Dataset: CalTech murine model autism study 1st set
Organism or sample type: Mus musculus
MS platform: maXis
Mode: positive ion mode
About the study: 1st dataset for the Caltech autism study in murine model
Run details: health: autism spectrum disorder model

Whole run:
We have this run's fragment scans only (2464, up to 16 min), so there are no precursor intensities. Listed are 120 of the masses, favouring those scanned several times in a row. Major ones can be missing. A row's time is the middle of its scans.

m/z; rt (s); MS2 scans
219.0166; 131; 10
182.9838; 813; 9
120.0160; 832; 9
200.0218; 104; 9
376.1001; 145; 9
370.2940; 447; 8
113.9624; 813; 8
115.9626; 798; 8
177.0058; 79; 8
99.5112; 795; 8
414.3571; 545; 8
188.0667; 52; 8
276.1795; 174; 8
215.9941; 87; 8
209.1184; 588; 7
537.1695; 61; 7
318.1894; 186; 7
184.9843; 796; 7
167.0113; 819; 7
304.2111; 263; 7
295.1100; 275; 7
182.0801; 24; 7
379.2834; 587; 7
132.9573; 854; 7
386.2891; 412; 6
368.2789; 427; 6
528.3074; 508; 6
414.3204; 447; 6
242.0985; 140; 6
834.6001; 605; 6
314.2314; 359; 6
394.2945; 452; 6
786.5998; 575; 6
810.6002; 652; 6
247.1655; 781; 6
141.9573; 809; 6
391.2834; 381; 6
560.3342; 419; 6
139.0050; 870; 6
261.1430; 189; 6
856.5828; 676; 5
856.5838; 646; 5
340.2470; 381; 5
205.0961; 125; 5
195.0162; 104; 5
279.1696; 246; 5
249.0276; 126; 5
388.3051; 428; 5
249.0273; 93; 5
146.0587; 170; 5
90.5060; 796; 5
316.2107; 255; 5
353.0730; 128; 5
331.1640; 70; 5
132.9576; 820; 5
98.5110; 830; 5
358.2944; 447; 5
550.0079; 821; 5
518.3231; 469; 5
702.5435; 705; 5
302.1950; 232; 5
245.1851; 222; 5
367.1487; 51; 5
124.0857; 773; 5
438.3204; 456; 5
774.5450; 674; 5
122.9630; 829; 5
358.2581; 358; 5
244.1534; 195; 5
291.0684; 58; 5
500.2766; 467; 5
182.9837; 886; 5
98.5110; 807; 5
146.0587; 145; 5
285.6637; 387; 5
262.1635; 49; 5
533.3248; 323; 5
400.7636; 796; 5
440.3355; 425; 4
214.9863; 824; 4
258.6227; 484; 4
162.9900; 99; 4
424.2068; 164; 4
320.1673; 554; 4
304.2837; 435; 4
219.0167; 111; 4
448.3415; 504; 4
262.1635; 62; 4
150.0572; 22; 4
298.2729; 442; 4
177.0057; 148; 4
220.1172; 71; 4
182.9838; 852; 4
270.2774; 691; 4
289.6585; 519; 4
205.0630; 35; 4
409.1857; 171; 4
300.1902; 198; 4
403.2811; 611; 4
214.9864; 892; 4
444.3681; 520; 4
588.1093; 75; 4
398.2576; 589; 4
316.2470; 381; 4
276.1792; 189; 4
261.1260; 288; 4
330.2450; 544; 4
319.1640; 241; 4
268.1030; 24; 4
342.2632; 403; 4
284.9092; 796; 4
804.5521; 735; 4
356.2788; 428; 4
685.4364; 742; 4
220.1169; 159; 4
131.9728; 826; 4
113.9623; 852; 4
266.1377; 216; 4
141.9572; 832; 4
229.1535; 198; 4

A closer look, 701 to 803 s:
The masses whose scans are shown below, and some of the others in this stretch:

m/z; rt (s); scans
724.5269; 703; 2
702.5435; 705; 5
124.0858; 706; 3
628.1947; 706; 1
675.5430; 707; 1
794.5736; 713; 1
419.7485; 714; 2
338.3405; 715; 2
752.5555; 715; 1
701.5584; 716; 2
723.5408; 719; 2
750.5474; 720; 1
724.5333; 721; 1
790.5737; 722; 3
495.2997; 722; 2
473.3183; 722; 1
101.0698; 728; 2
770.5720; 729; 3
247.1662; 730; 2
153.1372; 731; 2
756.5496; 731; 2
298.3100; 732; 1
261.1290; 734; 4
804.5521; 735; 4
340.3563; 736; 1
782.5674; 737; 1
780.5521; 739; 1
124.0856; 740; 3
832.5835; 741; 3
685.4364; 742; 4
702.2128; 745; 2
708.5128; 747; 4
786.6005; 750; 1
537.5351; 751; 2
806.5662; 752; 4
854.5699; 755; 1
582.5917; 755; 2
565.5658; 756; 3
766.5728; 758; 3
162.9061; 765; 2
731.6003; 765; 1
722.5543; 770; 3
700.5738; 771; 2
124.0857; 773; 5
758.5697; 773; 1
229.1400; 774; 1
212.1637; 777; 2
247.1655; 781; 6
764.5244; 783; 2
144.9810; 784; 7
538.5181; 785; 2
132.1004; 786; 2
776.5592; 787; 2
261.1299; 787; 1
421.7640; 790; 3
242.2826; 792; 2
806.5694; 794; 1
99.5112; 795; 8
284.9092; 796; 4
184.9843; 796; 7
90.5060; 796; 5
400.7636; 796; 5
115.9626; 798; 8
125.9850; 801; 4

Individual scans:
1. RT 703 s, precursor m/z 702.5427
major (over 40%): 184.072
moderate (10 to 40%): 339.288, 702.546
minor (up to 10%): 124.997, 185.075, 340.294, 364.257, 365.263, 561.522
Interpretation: Ion formula C39H77NO7P+; adduct and structure open. Confidence 0.96. Class: Glycerophospholipids.
Peak assignments: 702.546: C39H77NO7P+ precursor; 561.522: C37H69O3+; 364.257: C18H39NO4P+; 339.288: C21H39O3+; 184.072: C5H15NO4P+

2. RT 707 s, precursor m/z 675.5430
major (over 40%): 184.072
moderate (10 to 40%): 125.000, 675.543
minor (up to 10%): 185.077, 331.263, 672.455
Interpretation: SM 32:1;O2, C37H75N2O6P, [M+H]+; sphingomyelin by its class-specific fragments.
Peak assignments: 675.543: C37H76N2O6P+ precursor; 184.072: C5H15NO4P+; 125.000: C2H6O4P+

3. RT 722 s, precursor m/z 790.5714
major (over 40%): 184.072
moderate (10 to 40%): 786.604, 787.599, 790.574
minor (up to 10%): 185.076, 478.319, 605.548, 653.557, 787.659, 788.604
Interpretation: ether phosphatidylcholine; PC O-38:7; C46H80NO7P; [M+H]+. Sum composition; the individual chains are not resolved.
Peak assignments: 790.574: C46H81NO7P+ precursor; 653.557: C40H78O4P+; 184.072: C5H15NO4P+

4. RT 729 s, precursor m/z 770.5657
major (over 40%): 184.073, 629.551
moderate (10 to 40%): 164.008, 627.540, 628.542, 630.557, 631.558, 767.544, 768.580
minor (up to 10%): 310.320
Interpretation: Ion formula C43H81NO8P+; adduct and structure open. Confidence 0.97. Class: Glycerophospholipids.
Peak assignments: 629.551: C41H73O4+; 628.542: C37H75NO4P+; 627.540: C38H76O4P+

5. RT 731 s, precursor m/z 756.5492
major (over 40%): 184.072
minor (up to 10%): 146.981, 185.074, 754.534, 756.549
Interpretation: Likely formula C42H78NO8P ([M+H]+, ion C42H79NO8P+). Confidence 0.97. Class: Glycerophospholipids.
Peak assignments: 756.549: C42H79NO8P+ precursor; 184.072: C5H15NO4P+

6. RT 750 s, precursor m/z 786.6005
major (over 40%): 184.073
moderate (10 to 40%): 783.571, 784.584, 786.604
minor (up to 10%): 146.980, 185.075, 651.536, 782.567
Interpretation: Ion formula C44H85NO8P+; adduct and structure open. Confidence 1.00. Class: Glycerophospholipids.
Peak assignments: 786.604: C44H85NO8P+ precursor; 184.073: C5H15NO4P+

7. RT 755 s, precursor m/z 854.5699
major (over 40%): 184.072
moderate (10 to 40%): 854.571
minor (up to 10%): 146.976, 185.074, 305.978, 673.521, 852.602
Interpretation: Lipid PC 42:10 (C50H80NO8P, [M+H]+); chains and positions are not fixed. Confidence 0.95.
Peak assignments: 854.571: C50H81NO8P+ precursor; 184.072: C5H15NO4P+

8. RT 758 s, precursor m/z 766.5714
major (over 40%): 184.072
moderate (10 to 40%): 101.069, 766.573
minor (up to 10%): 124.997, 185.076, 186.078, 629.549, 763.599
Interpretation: ether phosphatidylcholine; PC O-36:5; C44H80NO7P; [M+H]+.
Peak assignments: 766.573: C44H81NO7P+ precursor; 629.549: C41H73O4+; 184.072: C5H15NO4P+

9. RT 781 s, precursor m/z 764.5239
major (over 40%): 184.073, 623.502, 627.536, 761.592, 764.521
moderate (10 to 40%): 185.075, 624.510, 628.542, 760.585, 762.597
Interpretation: Ion formula C43H75NO8P+; adduct and structure open.

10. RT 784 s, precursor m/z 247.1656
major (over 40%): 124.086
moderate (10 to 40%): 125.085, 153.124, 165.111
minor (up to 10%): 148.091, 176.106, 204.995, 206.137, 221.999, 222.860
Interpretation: Tentative composition C12H19N6+. A better scan would help confirm this. Confidence 0.87.
Peak assignments: 165.111: C8H13N4+ loss of C4H6N2; 124.086: C6H10N3+

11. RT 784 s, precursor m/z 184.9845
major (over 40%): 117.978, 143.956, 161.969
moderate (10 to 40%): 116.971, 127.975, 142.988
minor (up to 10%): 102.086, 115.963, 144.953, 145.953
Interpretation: Likely inorganic or metal-containing ion. Confidence 0.80.

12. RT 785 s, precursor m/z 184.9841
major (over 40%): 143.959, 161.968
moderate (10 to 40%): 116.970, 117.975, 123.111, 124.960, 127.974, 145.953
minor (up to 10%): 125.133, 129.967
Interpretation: Likely inorganic or metal-containing ion. Confidence 0.80.

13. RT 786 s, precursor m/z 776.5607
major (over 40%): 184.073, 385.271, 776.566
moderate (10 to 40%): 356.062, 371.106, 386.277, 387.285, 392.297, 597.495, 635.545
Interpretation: Formula: undetermined. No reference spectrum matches.

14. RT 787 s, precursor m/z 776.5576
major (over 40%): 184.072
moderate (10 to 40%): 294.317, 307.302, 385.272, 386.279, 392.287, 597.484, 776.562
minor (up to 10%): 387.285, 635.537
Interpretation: Ion formula C45H79NO7P+; adduct and structure open. Confidence 1.00. Class: Glycerophospholipids.
Peak assignments: 776.562: C45H79NO7P+ precursor; 635.537: C43H71O3+; 392.287: C20H43NO4P+; 386.279: C21H41NO3P+; 385.272: C25H37O3+; 184.072: C5H15NO4P+

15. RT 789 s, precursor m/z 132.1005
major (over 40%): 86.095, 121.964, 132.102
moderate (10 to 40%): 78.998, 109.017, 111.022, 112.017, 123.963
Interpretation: Tentative composition C6H14NO2+. A better scan would help confirm this.

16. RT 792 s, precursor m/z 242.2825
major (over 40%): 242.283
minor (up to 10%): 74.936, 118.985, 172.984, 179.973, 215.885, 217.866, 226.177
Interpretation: Tentative composition C16H36N+.

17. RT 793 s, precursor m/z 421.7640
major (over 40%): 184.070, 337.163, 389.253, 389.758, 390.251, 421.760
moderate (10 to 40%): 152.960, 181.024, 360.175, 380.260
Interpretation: Formula: undetermined. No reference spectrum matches.

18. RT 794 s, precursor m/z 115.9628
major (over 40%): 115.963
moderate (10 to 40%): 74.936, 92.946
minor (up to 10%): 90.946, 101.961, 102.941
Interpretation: Likely inorganic or metal-containing ion. Confidence 0.80.

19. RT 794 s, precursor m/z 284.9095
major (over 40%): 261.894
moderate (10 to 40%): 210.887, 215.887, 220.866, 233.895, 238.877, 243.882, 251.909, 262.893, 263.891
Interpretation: Likely inorganic or metal-containing ion. A better scan would help confirm this. Confidence 0.76.

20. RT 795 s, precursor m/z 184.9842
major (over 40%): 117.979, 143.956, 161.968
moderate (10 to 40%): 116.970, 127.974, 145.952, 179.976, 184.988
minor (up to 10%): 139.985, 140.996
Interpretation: Likely inorganic or metal-containing ion. Confidence 0.80.

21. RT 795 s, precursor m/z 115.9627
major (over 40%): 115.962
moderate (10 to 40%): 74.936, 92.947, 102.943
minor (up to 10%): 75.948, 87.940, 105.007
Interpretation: Likely inorganic or metal-containing ion. A better scan would help confirm this. Confidence 0.73.

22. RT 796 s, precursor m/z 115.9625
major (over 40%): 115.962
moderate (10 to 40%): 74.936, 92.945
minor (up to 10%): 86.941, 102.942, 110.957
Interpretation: Likely inorganic or metal-containing ion. A better scan would help confirm this. Confidence 0.67.

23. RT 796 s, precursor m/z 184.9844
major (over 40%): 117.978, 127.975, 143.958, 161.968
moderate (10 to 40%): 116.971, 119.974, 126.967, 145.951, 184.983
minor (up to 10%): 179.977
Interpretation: Likely inorganic or metal-containing ion. Confidence 0.80.

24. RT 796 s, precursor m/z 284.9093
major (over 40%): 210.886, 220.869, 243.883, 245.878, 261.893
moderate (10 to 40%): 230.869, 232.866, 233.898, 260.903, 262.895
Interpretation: Likely inorganic or metal-containing ion. A better scan would help confirm this. Confidence 0.75.

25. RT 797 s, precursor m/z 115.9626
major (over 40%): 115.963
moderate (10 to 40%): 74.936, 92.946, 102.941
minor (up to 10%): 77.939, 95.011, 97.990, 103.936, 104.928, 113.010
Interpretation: Likely inorganic or metal-containing ion. A better scan would help confirm this. Confidence 0.63.

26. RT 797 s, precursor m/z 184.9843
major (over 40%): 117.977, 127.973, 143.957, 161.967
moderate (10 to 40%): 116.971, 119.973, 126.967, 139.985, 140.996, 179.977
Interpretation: Likely inorganic or metal-containing ion. Confidence 0.80.

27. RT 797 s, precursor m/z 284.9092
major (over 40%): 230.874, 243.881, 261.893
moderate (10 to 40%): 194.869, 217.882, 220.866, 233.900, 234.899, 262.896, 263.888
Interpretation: Likely inorganic or metal-containing ion. A better scan would help confirm this. Confidence 0.74.

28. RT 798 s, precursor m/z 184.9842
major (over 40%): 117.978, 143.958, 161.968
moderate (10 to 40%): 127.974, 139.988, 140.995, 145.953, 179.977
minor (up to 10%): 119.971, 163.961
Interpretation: Likely inorganic or metal-containing ion. Confidence 0.80.

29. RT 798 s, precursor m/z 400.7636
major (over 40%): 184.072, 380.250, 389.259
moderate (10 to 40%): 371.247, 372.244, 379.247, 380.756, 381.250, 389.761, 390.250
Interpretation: Losses from the precursor: HF to 380.756. Formula: undetermined. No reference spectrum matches.

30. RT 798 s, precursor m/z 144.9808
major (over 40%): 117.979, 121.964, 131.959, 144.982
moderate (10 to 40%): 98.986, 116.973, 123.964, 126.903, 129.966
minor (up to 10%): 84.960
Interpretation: Likely inorganic or metal-containing ion. Confidence 0.80.

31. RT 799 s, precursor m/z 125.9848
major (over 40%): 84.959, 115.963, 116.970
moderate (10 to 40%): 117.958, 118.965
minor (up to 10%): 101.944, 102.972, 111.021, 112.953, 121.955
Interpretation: Likely inorganic or metal-containing ion. Confidence 0.80.

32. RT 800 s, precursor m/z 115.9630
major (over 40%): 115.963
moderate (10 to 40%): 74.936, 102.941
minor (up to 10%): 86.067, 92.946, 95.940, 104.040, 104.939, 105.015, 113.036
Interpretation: Likely inorganic or metal-containing ion. A better scan would help confirm this. Confidence 0.69.

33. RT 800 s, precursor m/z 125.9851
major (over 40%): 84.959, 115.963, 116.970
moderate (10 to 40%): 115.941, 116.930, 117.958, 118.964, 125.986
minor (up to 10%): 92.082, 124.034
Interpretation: Likely inorganic or metal-containing ion. Confidence 0.80.

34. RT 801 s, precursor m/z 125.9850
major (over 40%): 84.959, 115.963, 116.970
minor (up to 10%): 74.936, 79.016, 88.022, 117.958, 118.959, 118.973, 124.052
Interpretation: Likely inorganic or metal-containing ion. Confidence 0.80.

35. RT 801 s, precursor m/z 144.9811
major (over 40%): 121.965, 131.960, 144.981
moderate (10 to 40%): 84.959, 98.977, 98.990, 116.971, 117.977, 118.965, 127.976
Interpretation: Likely inorganic or metal-containing ion. Confidence 0.80.

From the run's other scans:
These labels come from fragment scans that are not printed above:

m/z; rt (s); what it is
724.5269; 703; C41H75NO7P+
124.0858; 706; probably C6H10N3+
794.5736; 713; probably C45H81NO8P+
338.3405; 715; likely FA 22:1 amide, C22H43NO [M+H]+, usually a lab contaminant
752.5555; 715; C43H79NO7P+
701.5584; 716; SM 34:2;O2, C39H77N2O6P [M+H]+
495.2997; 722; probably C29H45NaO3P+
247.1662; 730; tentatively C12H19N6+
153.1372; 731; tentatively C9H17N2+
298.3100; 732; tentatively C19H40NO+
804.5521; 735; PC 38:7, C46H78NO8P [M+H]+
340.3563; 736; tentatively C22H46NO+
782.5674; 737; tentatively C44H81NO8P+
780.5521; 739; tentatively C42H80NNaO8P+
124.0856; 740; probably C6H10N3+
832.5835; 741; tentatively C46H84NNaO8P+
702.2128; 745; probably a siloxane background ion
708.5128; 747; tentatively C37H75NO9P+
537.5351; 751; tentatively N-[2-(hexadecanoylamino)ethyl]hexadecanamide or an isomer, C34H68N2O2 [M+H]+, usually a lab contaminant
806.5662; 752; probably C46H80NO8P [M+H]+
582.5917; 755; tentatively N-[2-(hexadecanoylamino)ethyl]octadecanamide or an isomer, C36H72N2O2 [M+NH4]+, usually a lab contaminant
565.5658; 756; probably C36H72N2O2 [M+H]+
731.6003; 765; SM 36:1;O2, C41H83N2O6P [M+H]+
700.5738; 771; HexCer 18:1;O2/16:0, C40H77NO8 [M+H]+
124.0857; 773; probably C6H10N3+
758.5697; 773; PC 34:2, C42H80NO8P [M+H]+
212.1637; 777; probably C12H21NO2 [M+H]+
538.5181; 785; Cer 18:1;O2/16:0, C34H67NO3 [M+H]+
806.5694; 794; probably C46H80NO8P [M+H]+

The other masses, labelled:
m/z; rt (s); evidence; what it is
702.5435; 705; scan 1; C39H77NO7P+
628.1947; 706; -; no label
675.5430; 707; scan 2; SM 32:1;O2, C37H75N2O6P [M+H]+
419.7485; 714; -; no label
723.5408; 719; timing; probably [M+Na]+ of the molecule that gives 701.5584 (SM 34:2;O2)
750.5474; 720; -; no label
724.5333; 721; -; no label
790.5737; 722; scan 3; PC O-38:7, C46H80NO7P [M+H]+
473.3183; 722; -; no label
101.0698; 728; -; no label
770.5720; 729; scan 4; C43H81NO8P+
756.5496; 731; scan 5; probably C42H78NO8P [M+H]+
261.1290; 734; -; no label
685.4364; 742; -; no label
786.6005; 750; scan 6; C44H85NO8P+
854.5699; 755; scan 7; PC 42:10, C50H80NO8P [M+H]+
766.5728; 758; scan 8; PC O-36:5, C44H80NO7P [M+H]+
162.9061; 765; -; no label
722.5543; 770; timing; probably [M+Na]+ of the molecule that gives 700.5738 (HexCer 18:1;O2/16:0)
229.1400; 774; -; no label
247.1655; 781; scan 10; tentatively C12H19N6+
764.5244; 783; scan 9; probably C43H75NO8P+
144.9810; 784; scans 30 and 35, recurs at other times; probably an inorganic or metal-containing ion (perhaps background, or a peak's tail)
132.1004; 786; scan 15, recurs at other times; tentatively C6H14NO2+ (perhaps background, or a peak's tail)
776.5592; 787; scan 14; C45H79NO7P+
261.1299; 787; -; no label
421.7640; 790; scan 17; no label
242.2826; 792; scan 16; tentatively C16H36N+
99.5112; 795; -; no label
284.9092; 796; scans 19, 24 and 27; probably an inorganic or metal-containing ion
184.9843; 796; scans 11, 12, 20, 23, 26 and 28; probably an inorganic or metal-containing ion
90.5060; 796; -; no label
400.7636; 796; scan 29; no label
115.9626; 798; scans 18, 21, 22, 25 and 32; probably an inorganic or metal-containing ion
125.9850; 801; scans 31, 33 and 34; probably an inorganic or metal-containing ion

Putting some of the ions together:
- At 716 s, 2 masses probably come from one molecule, SM 34:2;O2 (C39H77N2O6P): 701.5584 [M+H]+ and 723.5408 [M+Na]+.
- At 771 s, 2 masses probably come from one molecule, HexCer 18:1;O2/16:0 (C40H77NO8): 700.5738 [M+H]+ and 722.5543 [M+Na]+.